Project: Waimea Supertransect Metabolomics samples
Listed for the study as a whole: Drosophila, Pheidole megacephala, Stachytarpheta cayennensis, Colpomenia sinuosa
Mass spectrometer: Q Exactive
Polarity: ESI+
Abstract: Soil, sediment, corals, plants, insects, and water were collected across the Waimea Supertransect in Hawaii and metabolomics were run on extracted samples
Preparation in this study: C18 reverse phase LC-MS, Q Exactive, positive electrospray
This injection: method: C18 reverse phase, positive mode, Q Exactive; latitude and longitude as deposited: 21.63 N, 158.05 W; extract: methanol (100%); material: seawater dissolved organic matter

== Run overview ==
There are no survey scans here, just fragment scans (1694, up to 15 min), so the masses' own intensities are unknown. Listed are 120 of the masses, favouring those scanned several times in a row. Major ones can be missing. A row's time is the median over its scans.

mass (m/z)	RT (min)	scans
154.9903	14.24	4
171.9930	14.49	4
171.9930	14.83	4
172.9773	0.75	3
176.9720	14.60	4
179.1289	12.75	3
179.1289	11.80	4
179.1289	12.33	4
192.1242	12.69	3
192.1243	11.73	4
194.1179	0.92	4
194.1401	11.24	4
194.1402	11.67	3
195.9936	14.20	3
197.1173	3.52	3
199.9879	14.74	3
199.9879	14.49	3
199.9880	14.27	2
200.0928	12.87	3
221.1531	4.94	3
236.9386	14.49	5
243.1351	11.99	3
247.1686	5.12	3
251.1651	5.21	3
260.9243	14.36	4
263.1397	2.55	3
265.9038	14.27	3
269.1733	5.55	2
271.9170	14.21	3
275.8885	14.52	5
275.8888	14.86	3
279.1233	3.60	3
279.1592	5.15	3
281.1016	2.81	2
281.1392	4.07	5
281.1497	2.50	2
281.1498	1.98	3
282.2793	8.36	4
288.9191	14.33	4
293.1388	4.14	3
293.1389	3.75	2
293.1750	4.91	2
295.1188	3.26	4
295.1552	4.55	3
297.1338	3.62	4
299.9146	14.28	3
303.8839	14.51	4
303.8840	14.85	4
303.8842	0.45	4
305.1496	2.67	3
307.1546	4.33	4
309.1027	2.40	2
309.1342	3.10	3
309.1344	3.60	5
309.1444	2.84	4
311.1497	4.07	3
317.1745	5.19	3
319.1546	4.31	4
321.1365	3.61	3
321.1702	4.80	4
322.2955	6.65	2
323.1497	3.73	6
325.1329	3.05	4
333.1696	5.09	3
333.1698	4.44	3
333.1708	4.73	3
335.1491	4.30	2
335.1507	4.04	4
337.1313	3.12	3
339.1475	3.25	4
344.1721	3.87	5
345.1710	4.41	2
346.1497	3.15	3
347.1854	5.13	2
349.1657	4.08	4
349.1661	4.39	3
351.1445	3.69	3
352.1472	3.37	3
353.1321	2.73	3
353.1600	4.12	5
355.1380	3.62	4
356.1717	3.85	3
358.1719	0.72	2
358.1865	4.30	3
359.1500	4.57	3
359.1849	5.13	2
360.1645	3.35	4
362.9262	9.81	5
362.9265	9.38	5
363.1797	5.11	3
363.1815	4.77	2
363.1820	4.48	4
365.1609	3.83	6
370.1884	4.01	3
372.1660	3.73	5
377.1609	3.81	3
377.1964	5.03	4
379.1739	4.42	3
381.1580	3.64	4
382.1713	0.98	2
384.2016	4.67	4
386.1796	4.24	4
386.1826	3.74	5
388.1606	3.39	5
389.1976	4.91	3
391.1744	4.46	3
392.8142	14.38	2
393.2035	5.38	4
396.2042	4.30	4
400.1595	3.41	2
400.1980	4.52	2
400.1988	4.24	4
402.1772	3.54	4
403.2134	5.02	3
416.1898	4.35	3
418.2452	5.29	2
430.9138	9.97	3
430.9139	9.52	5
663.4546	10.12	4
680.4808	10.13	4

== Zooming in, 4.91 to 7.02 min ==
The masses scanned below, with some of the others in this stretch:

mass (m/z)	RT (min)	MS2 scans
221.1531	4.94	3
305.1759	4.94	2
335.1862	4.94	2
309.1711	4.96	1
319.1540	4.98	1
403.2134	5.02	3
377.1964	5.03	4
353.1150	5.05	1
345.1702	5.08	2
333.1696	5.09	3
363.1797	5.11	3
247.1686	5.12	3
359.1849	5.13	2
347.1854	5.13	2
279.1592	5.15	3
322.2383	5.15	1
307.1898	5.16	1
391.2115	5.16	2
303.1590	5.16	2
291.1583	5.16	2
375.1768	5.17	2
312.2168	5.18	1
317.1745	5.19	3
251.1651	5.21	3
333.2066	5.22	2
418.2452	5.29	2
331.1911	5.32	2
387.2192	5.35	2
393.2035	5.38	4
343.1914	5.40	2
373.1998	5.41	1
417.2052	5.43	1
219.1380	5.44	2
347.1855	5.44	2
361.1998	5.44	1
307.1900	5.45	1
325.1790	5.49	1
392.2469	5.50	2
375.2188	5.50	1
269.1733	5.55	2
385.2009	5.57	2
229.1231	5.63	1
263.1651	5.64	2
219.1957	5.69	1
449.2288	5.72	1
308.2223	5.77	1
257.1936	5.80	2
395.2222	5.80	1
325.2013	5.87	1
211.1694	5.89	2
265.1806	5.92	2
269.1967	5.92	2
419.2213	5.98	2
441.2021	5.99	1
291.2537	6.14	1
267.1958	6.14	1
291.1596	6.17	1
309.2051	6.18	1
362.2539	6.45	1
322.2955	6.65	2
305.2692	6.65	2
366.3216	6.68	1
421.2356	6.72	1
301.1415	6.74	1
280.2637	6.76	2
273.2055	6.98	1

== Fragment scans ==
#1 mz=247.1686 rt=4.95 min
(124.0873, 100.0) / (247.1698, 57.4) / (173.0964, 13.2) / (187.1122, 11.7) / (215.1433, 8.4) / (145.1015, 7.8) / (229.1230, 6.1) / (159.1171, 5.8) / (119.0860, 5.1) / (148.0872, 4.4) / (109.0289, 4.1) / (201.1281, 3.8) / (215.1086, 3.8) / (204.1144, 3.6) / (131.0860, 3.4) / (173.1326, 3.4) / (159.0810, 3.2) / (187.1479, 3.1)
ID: The ion is C16H23O2+.

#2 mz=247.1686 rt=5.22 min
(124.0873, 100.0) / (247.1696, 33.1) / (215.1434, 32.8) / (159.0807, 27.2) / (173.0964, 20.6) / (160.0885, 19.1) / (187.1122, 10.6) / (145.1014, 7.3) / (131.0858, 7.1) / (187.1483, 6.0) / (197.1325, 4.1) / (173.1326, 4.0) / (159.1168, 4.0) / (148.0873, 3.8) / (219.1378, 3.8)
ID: The ion is C16H23O2+.
Assigned peaks:
- 131.0858 C10H11+ (loss of C6H12O2)
- 145.1014 C11H13+ (loss of C5H10O2)
- 159.0807 C11H11O+ (loss of C5H12O)
- 160.0885 C11H12O+•
- 173.0964 C12H13O+ (loss of C4H10O)
- 187.1122 C13H15O+ (loss of C3H8O)
- 187.1483 C14H19+ (loss of C2H4O2)
- 197.1325 C15H17+
- 215.1434 C15H19O+ (loss of CH4O)
- 247.1696 precursor

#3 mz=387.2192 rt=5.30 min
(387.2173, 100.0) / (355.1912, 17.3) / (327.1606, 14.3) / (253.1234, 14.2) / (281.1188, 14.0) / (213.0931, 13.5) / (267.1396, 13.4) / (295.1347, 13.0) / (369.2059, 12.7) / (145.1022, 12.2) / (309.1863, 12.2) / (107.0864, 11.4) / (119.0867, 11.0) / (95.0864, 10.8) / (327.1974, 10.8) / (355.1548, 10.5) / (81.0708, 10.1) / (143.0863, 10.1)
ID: Best ion formula, uncertain: C23H31O5+. This scan alone may not settle the call.
Assigned peaks:
- 81.0708 C6H9+
- 95.0864 C7H11+
- 107.0864 C8H11+
- 119.0867 C9H11+
- 143.0863 C11H11+
- 145.1022 C11H13+
- 213.0931 C14H13O2+ (loss of C9H18O3)
- 253.1234 C17H17O2+ (loss of C6H14O3)
- 267.1396 C18H19O2+ (loss of C5H12O3)
- 309.1863 C21H25O2+ (loss of C2H6O3)
- 327.1606 C20H23O4+ (loss of C3H8O)
- 327.1974 C21H27O3+ (loss of C2H4O2)
- 355.1912 C22H27O4+ (loss of CH4O)
- 369.2059 C23H29O4+ (loss of H2O)
- 387.2173 precursor

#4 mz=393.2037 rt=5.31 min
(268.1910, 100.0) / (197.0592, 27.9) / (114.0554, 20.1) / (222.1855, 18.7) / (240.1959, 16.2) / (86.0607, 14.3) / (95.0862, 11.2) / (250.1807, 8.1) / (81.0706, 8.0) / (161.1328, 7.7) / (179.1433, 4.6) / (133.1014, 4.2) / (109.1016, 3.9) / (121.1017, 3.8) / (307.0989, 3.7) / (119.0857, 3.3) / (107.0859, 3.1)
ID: Small ions: 161.1328 C12H17+, 114.0554 C5H8NO2+, 95.0862 C7H11+, 86.0607 C4H8NO+, 81.0706 C6H9+. Tentative formulas, best first: C17H33N2O6S+ 0.17; C20H29N2O6+ 0.13. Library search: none.

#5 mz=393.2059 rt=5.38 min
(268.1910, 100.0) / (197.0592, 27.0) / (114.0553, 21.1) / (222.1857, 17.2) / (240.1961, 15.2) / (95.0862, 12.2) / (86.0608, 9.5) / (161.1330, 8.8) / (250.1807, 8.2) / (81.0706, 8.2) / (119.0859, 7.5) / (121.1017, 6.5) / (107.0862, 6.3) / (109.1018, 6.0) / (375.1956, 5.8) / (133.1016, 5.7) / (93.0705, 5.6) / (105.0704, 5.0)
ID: Tentative formulas, best first: C17H33N2O6S+ 0.56. Top candidate: [M+H]+ of C17H32N2O6S. Assuming C17H33N2O6S+: assigned ions: 375.1956 C17H31N2O5S+, 268.1910 C15H26NO3+, 250.1807 C15H24NO2+, 240.1961 C14H26NO2+, 222.1857 C14H24NO+, 197.0592 C5H13N2O4S+, 161.1330 C12H17+, 133.1016 C10H13+, 121.1017 C9H13+, 119.0859 C9H11+, 114.0553 C5H8NO2+, 109.1018 C8H13+, 107.0862 C8H11+, 105.0704 C8H9+, 95.0862 C7H11+, 93.0705 C7H9+, 86.0608 C4H8NO+, 81.0706 C6H9+. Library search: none.

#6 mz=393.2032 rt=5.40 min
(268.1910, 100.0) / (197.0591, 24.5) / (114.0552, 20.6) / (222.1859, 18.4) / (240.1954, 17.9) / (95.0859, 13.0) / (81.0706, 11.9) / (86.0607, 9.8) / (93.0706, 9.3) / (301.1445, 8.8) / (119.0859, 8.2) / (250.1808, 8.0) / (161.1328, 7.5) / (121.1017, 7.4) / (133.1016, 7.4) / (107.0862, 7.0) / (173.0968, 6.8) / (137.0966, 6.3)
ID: Small ions: 161.1328 C12H17+, 133.1016 C10H13+, 121.1017 C9H13+, 119.0859 C9H11+, 114.0552 C5H8NO2+, 107.0862 C8H11+, 95.0859 C7H11+, 93.0706 C7H9+, 86.0607 C4H8NO+, 81.0706 C6H9+. No formula scored well. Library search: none.

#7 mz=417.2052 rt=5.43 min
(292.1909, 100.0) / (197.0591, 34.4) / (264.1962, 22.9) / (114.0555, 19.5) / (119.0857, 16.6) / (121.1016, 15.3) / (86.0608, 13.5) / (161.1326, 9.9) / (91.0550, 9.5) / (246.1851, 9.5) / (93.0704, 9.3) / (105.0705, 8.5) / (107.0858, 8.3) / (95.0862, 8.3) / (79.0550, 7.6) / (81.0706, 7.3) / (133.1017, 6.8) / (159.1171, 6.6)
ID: Small ions: 161.1326 C12H17+, 159.1171 C12H15+, 133.1017 C10H13+, 121.1016 C9H13+, 119.0857 C9H11+, 114.0555 C5H8NO2+, 107.0858 C8H11+, 105.0705 C8H9+, 95.0862 C7H11+, 93.0704 C7H9+, 91.0550 C7H7+, 86.0608 C4H8NO+, 81.0706 C6H9+, 79.0550 C6H7+. Tentative formulas, best first: C19H33N2O6S+ 0.23. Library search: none.

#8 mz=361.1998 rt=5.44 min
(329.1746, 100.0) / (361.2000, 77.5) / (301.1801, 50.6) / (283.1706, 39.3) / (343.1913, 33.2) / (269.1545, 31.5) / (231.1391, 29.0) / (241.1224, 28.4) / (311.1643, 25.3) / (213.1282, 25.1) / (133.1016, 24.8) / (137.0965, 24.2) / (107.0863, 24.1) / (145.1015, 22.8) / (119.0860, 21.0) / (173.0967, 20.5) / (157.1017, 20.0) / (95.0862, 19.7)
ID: Precursor loses H2O to 343.1913, CH4O to 329.1746, C2H4O2 to 301.1801. Tentative formulas, best first: C21H29O5+ 0.81. Assuming C21H29O5+: peaks explained: 343.1913 C21H27O4+, 329.1746 C20H25O4+, 311.1643 C20H23O3+, 301.1801 C19H25O3+, 283.1706 C19H23O2+, 269.1545 C18H21O2+, 241.1224 C16H17O2+, 231.1391 C15H19O2+, 213.1282 C15H17O+, 173.0967 C12H13O+, 157.1017 C12H13+, 145.1015 C11H13+, 137.0965 C9H13O+, 133.1016 C10H13+, 119.0860 C9H11+, 107.0863 C8H11+, 95.0862 C7H11+. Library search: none.

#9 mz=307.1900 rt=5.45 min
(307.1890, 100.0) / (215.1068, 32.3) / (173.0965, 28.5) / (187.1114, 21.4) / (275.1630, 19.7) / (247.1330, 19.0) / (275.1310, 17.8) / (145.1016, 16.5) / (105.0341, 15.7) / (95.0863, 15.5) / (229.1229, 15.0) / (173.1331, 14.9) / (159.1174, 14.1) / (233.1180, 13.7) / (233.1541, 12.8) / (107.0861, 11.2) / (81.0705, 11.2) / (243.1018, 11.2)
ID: Small ions: 173.1331 C13H17+, 159.1174 C12H15+, 145.1016 C11H13+, 107.0861 C8H11+, 95.0863 C7H11+, 81.0705 C6H9+. No formula scored well. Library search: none.

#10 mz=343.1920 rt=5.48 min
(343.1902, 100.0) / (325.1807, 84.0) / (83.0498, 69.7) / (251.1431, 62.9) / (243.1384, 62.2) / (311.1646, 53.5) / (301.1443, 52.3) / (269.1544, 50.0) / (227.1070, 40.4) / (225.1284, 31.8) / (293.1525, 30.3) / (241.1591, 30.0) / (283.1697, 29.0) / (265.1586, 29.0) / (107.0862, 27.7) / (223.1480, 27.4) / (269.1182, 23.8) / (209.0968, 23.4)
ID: Best ion formula, uncertain: C21H27O4+.
Assigned peaks:
- 83.0498 C5H7O+
- 107.0862 C8H11+
- 209.0968 C15H13O+ (loss of C6H14O3)
- 223.1480 C17H19+ (loss of C4H8O4)
- 225.1284 C16H17O+ (loss of C5H10O3)
- 227.1070 C15H15O2+ (loss of C6H12O2)
- 241.1591 C17H21O+ (loss of C4H6O3)
- 243.1384 C16H19O2+ (loss of C5H8O2)
- 251.1431 C18H19O+ (loss of C3H8O3)
- 265.1586 C19H21O+ (loss of C2H6O3)
- 269.1182 C17H17O3+ (loss of C4H10O)
- 269.1544 C18H21O2+ (loss of C3H6O2)
- 283.1697 C19H23O2+ (loss of C2H4O2)
- 301.1443 C18H21O4+ (loss of C3H6)
- 311.1646 C20H23O3+ (loss of CH4O)
- 325.1807 C21H25O3+ (loss of H2O)
- 343.1902 precursor

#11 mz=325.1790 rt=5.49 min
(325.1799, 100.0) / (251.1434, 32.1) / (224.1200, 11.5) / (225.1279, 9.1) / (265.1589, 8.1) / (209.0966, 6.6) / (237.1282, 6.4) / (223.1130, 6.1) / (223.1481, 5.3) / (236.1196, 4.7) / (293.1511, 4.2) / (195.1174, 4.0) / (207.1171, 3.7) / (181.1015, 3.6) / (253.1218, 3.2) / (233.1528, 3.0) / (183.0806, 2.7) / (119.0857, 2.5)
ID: Best ion formula, uncertain: C21H25O3+.
Assigned peaks:
- 119.0857 C9H11+
- 181.1015 C14H13+ (loss of C7H12O3)
- 183.0806 C13H11O+ (loss of C8H14O2)
- 195.1174 C15H15+ (loss of C6H10O3)
- 207.1171 C16H15+ (loss of C5H10O3)
- 209.0966 C15H13O+ (loss of C6H12O2)
- 223.1130 C16H15O+ (loss of C5H10O2)
- 223.1481 C17H19+ (loss of C4H6O3)
- 224.1200 C16H16O+•
- 225.1279 C16H17O+ (loss of C5H8O2)
- 236.1196 C17H16O+•
- 237.1282 C17H17O+ (loss of C4H8O2)
- 251.1434 C18H19O+ (loss of C3H6O2)
- 265.1589 C19H21O+ (loss of C2H4O2)
- 325.1799 precursor

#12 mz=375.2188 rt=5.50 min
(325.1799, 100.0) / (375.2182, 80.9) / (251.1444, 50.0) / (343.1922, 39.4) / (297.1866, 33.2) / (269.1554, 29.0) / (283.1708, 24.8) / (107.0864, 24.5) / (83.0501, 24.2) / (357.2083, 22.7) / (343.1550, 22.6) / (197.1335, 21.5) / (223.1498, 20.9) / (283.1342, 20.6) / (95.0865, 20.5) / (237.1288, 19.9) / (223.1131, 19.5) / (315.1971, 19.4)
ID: The ion is C22H31O5+. This scan alone may not settle the call.
Assigned peaks:
- 83.0501 C5H7O+
- 95.0865 C7H11+
- 107.0864 C8H11+
- 197.1335 C15H17+ (loss of C7H14O5)
- 223.1498 C17H19+ (loss of C5H12O5)
- 269.1554 C18H21O2+ (loss of C4H10O3)
- 283.1708 C19H23O2+ (loss of C3H8O3)
- 297.1866 C20H25O2+ (loss of C2H6O3)
- 315.1971 C20H27O3+ (loss of C2H4O2)
- 325.1799 C21H25O3+
- 343.1922 C21H27O4+ (loss of CH4O)
- 357.2083 C22H29O4+ (loss of H2O)
- 375.2182 precursor

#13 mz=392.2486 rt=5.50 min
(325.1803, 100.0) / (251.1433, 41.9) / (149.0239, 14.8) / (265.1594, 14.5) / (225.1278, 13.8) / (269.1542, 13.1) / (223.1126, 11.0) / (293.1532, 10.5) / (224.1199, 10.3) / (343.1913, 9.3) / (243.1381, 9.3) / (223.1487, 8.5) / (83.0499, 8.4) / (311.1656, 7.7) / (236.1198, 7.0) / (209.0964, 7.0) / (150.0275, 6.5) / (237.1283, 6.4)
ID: Small ions: 83.0499 C5H7O+. No formula scored well. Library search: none.

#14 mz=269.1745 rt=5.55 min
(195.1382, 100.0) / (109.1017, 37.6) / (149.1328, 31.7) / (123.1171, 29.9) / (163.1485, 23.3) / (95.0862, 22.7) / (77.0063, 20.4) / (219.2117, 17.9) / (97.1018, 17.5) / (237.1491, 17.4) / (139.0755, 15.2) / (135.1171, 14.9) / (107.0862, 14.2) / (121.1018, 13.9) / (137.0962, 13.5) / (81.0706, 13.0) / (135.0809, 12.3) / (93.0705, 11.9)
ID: Likely formula C15H24O4 ([M+H]+, ion C15H25O4+).
Assigned peaks:
- 81.0706 C6H9+ (loss of C9H16O4)
- 93.0705 C7H9+ (loss of C8H16O4)
- 95.0862 C7H11+ (loss of C8H14O4)
- 97.1018 C7H13+ (loss of C8H12O4)
- 107.0862 C8H11+ (loss of C7H14O4)
- 109.1017 C8H13+ (loss of C7H12O4)
- 121.1018 C9H13+ (loss of C6H12O4)
- 123.1171 C9H15+ (loss of C6H10O4)
- 135.0809 C9H11O+ (loss of C6H14O3)
- 135.1171 C10H15+ (loss of C5H10O4)
- 137.0962 C9H13O+ (loss of C6H12O3)
- 139.0755 C8H11O2+ (loss of C7H14O2)
- 149.1328 C11H17+ (loss of C4H8O4)
- 163.1485 C12H19+ (loss of C3H6O4)
- 195.1382 C12H19O2+ (loss of C3H6O2)
- 237.1491 C14H21O3+ (loss of CH4O)

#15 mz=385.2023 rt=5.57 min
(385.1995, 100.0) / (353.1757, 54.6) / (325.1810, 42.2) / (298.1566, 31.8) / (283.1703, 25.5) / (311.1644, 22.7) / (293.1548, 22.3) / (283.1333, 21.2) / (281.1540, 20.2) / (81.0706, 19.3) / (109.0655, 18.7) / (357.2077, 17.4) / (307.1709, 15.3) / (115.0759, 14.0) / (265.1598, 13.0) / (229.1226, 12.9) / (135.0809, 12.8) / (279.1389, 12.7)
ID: Precursor loses CO to 357.2077, C2H4O2 to 325.1810. Tentative formulas, best first: C23H29O5+ 0.58. Assuming C23H29O5+: peaks explained: 357.2077 C22H29O4+, 353.1757 C22H25O4+, 325.1810 C21H25O3+, 311.1644 C20H23O3+, 307.1709 C21H23O2+, 293.1548 C20H21O2+, 283.1703 C19H23O2+, 283.1333 C18H19O3+, 281.1540 C19H21O2+, 279.1389 C19H19O2+, 265.1598 C19H21O+, 229.1226 C15H17O2+, 135.0809 C9H11O+, 115.0759 C6H11O2+, 109.0655 C7H9O+, 81.0706 C6H9+. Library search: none.

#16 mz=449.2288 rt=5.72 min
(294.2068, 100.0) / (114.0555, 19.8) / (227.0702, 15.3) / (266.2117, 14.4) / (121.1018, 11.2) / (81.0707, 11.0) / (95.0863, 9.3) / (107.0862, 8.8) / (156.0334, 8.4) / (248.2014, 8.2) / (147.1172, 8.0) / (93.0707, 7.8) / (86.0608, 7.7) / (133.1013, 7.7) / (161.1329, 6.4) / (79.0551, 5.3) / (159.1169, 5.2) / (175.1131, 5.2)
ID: Small ions: 161.1329 C12H17+, 159.1169 C12H15+, 147.1172 C11H15+, 133.1013 C10H13+, 121.1018 C9H13+, 114.0555 C5H8NO2+, 107.0862 C8H11+, 95.0863 C7H11+, 93.0707 C7H9+, 86.0608 C4H8NO+, 81.0707 C6H9+, 79.0551 C6H7+. Tentative formulas, best first: C23H33N2O7+ 0.32. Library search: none.

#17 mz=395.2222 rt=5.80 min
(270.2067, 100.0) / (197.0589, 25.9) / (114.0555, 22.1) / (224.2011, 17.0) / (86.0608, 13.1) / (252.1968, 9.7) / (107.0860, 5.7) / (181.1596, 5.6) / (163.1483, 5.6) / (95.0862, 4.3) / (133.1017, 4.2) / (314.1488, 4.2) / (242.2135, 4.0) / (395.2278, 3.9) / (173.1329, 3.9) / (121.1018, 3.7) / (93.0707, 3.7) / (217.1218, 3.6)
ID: The ion is C25H31O4+. This scan alone may not settle the call. Much of the strong signal is not assigned to this ion.

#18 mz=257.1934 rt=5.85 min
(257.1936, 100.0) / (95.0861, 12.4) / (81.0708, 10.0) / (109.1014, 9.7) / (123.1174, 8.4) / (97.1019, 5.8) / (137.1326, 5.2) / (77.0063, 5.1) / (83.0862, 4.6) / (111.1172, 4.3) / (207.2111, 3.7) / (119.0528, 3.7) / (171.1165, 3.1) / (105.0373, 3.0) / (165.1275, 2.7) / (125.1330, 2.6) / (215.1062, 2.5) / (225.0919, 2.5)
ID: Likely formula C15H28OS ([M+H]+, ion C15H29OS+).
Assigned peaks:
- 77.0063 C2H5OS+ (loss of C13H24)
- 81.0708 C6H9+ (loss of C9H20OS)
- 83.0862 C6H11+ (loss of C9H18OS)
- 95.0861 C7H11+ (loss of C8H18OS)
- 97.1019 C7H13+ (loss of C8H16OS)
- 105.0373 C4H9OS+ (loss of C11H20)
- 109.1014 C8H13+ (loss of C7H16OS)
- 111.1172 C8H15+ (loss of C7H14OS)
- 119.0528 C5H11OS+ (loss of C10H18)
- 123.1174 C9H15+ (loss of C6H14OS)
- 125.1330 C9H17+ (loss of C6H12OS)
- 137.1326 C10H17+ (loss of C5H12OS)
- 165.1275 C11H17O+
- 207.2111 C15H27+ (loss of H2OS)
- 257.1936 precursor

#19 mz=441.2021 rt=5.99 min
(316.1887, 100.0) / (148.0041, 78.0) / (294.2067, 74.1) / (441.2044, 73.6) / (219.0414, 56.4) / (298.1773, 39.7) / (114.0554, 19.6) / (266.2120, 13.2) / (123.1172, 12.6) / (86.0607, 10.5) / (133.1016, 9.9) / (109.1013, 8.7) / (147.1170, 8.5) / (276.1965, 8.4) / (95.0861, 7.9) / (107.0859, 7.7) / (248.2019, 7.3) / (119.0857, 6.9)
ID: Small ions: 147.1170 C11H15+, 133.1016 C10H13+, 123.1172 C9H15+, 119.0857 C9H11+, 114.0554 C5H8NO2+, 109.1013 C8H13+, 107.0859 C8H11+, 95.0861 C7H11+, 86.0607 C4H8NO+. No formula scored well. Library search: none.

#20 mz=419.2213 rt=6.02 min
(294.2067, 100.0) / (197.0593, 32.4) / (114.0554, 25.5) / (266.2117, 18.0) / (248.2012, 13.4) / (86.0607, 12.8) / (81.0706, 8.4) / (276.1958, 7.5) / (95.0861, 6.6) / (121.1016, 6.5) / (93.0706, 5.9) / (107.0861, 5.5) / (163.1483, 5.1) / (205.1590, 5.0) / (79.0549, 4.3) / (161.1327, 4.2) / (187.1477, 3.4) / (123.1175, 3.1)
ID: Tentative formulas, best first: C19H35N2O6S+ 0.53. Top candidate: [M+H]+ of C19H34N2O6S. Assuming C19H35N2O6S+: fragment formulas: 294.2067 C17H28NO3+, 276.1958 C17H26NO2+, 266.2117 C16H28NO2+, 248.2012 C16H26NO+, 205.1590 C14H21O+, 197.0593 C5H13N2O4S+, 163.1483 C12H19+, 161.1327 C12H17+, 121.1016 C9H13+, 114.0554 C5H8NO2+, 107.0861 C8H11+, 95.0861 C7H11+, 93.0706 C7H9+, 86.0607 C4H8NO+, 81.0706 C6H9+, 79.0549 C6H7+. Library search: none.

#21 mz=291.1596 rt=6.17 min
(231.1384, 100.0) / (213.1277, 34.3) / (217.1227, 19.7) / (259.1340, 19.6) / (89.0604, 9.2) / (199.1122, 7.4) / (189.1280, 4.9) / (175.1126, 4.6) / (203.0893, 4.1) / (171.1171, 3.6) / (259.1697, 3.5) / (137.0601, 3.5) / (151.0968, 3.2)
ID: Likely formula C17H22O4 ([M+H]+, ion C17H23O4+).
Assigned peaks:
- 175.1126 C12H15O+ (loss of C5H8O3)
- 189.1280 C13H17O+ (loss of C4H6O3)
- 199.1122 C14H15O+ (loss of C3H8O3)
- 213.1277 C15H17O+ (loss of C2H6O3)
- 217.1227 C14H17O2+ (loss of C3H6O2)
- 231.1384 C15H19O2+ (loss of C2H4O2)
- 259.1340 C16H19O3+ (loss of CH4O)
Structure candidates for C17H22O4 [M+H]+, most likely first:
- COC(=O)C1(C)CCCC2(C)c3cc(=O)occ3CCC12 (0.14)
- none of these (0.86)

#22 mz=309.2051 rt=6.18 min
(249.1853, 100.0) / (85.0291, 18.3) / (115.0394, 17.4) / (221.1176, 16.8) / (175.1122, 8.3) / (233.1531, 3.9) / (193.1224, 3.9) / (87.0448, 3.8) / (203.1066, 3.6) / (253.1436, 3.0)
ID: Likely formula C18H28O4 ([M+H]+, ion C18H29O4+).
Assigned peaks:
- 85.0291 C4H5O2+
- 115.0394 C5H7O3+ (loss of C13H22O)
- 175.1122 C12H15O+ (loss of C6H14O3)
- 221.1176 C13H17O3+ (loss of C5H12O)
- 249.1853 C16H25O2+ (loss of C2H4O2)

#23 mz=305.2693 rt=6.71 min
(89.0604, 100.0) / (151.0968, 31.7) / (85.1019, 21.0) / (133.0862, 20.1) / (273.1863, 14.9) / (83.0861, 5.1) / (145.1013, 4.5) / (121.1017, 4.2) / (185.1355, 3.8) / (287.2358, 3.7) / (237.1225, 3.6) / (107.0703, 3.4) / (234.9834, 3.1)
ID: Tentatively 2-[2-(2-undecoxyethoxy)ethoxy]ethanol, CCCCCCCCCCCOCCOCCOCCO or a related isomer (C17H36O4, [M+H]+). Class: Organooxygen compounds.
Assigned peaks:
- 83.0861 C6H11+
- 85.1019 C6H13+
- 121.1017 C9H13+
- 151.0968 C6H15O4+ (loss of C11H22)

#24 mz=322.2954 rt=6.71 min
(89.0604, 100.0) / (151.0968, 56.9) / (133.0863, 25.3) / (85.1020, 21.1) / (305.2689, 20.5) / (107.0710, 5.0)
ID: Elutes with scan 23, and together they fit one molecule, C17H36O4, as [M+H]+ there and [M+NH4]+ here. Tentatively 2-[2-(2-undecoxyethoxy)ethoxy]ethanol, CCCCCCCCCCCOCCOCCOCCO or a related isomer (C17H36O4, [M+NH4]+). Class: Organooxygen compounds.
Assigned peaks:
- 85.1020 C6H13+
- 107.0710 C4H11O3+
- 151.0968 C6H15O4+ (loss of C11H25N)
- 305.2689 C17H37O4+ (loss of NH3)

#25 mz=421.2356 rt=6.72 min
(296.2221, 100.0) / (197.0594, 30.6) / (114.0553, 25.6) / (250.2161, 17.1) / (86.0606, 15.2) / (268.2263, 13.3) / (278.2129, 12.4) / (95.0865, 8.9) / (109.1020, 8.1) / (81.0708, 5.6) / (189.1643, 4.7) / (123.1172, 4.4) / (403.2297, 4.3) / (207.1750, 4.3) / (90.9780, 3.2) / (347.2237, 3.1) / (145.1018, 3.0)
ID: Small ions: 114.0553 C5H8NO2+, 109.1020 C8H13+, 95.0865 C7H11+, 86.0606 C4H8NO+, 81.0708 C6H9+. No formula scored well. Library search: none.

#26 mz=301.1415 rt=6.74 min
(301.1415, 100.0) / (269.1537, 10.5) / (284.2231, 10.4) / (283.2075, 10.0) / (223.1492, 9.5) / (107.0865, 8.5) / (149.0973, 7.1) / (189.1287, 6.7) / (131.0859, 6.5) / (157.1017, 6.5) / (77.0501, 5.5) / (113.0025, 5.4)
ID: Best ion formula, uncertain: C16H22NaO4+.

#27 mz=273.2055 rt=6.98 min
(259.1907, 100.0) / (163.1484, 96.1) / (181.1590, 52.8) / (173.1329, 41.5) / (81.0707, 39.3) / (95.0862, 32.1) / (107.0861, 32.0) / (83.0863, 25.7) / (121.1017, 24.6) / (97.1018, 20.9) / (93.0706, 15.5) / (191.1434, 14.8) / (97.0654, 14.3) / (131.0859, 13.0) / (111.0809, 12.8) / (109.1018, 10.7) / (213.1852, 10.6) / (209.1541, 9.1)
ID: Likely formula C15H28O4 ([M+H]+, ion C15H29O4+). Class: Fatty Acyls.
Assigned peaks:
- 81.0707 C6H9+ (loss of C9H20O4)
- 83.0863 C6H11+ (loss of C9H18O4)
- 93.0706 C7H9+
- 95.0862 C7H11+ (loss of C8H18O4)
- 97.0654 C6H9O+ (loss of C9H20O3)
- 97.1018 C7H13+ (loss of C8H16O4)
- 107.0861 C8H11+
- 109.1018 C8H13+ (loss of C7H16O4)
- 111.0809 C7H11O+ (loss of C8H18O3)
- 121.1017 C9H13+
- 131.0859 C10H11+
- 163.1484 C12H19+
- 173.1329 C13H17+
- 181.1590 C12H21O+ (loss of C3H8O3)
- 191.1434 C13H19O+
- 209.1541 C13H21O2+
- 213.1852 C13H25O2+ (loss of C2H4O2)
- 259.1907 C14H27O4+ (loss of CH2)
Structure candidates for C15H28O4 [M+H]+, most likely first:
- Dimethyl brassylate, COC(=O)CCCCCCCCCCCC(=O)OC (0.15)
- none of these (0.85)

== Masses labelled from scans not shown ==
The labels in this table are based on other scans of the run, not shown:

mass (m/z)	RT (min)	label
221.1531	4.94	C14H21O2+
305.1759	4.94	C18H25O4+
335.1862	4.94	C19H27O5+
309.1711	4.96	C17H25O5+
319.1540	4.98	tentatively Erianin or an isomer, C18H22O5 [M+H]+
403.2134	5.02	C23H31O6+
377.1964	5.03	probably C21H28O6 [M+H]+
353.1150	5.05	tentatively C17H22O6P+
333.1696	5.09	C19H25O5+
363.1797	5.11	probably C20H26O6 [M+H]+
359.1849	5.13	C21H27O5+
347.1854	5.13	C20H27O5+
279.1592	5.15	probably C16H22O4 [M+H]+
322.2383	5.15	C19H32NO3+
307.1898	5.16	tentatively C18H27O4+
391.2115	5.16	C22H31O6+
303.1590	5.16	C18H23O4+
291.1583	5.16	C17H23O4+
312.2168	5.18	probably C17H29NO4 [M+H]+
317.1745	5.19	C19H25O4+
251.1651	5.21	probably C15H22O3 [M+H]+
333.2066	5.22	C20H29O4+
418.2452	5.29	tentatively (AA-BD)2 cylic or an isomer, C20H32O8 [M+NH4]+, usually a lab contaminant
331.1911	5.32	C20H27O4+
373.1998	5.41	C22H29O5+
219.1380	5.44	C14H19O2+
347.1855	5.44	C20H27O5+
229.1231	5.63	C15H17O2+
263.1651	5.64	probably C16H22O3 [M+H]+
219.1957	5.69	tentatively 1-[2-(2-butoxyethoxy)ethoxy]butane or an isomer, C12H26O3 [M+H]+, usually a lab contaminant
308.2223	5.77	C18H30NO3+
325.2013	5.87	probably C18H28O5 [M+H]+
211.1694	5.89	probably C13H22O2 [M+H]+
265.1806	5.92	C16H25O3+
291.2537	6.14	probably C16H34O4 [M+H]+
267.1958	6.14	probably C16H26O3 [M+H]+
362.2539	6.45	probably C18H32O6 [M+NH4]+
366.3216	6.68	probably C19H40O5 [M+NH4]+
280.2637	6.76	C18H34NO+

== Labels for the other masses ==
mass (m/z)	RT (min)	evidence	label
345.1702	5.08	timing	probably [M+H-H2O]+ of the molecule that gives 363.1797 (C20H26O6)
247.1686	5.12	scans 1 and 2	probably C16H23O2+
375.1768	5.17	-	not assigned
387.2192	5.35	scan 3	tentatively C23H31O5+
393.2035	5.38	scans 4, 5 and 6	not assigned
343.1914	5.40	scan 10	tentatively C21H27O4+
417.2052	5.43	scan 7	not assigned
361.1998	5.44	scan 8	not assigned
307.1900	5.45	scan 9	not assigned
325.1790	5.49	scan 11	tentatively C21H25O3+
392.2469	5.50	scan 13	not assigned
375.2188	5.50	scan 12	probably C22H31O5+
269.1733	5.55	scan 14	probably C15H24O4 [M+H]+
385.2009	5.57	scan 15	not assigned
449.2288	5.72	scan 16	not assigned
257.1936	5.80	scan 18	probably C15H28OS [M+H]+
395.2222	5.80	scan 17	probably C25H31O4+ (the spectrum may be mixed)
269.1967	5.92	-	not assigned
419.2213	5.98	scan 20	not assigned
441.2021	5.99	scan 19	not assigned
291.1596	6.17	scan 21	probably C17H22O4 [M+H]+
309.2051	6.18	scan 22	probably C18H28O4 [M+H]+
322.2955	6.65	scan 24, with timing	probably [M+NH4]+ of the molecule that gives 305.2692 (tentatively 2-[2-(2-undecoxyethoxy)ethoxy]ethanol or an isomer), usually a lab contaminant
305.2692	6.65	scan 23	tentatively 2-[2-(2-undecoxyethoxy)ethoxy]ethanol or an isomer, C17H36O4 [M+H]+, usually a lab contaminant
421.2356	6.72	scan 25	not assigned
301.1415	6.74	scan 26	tentatively C16H22NaO4+
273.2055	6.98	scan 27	probably C15H28O4 [M+H]+

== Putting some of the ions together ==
- At 5.11 min, 2 masses probably come from one molecule, C20H26O6: 363.1797 [M+H]+ and 345.1702 [M+H-H2O]+.
- At 6.65 min, 2 masses probably come from one molecule, tentatively 2-[2-(2-undecoxyethoxy)ethoxy]ethanol or an isomer (C17H36O4), usually a lab contaminant: 305.2692 [M+H]+ and 322.2955 [M+NH4]+.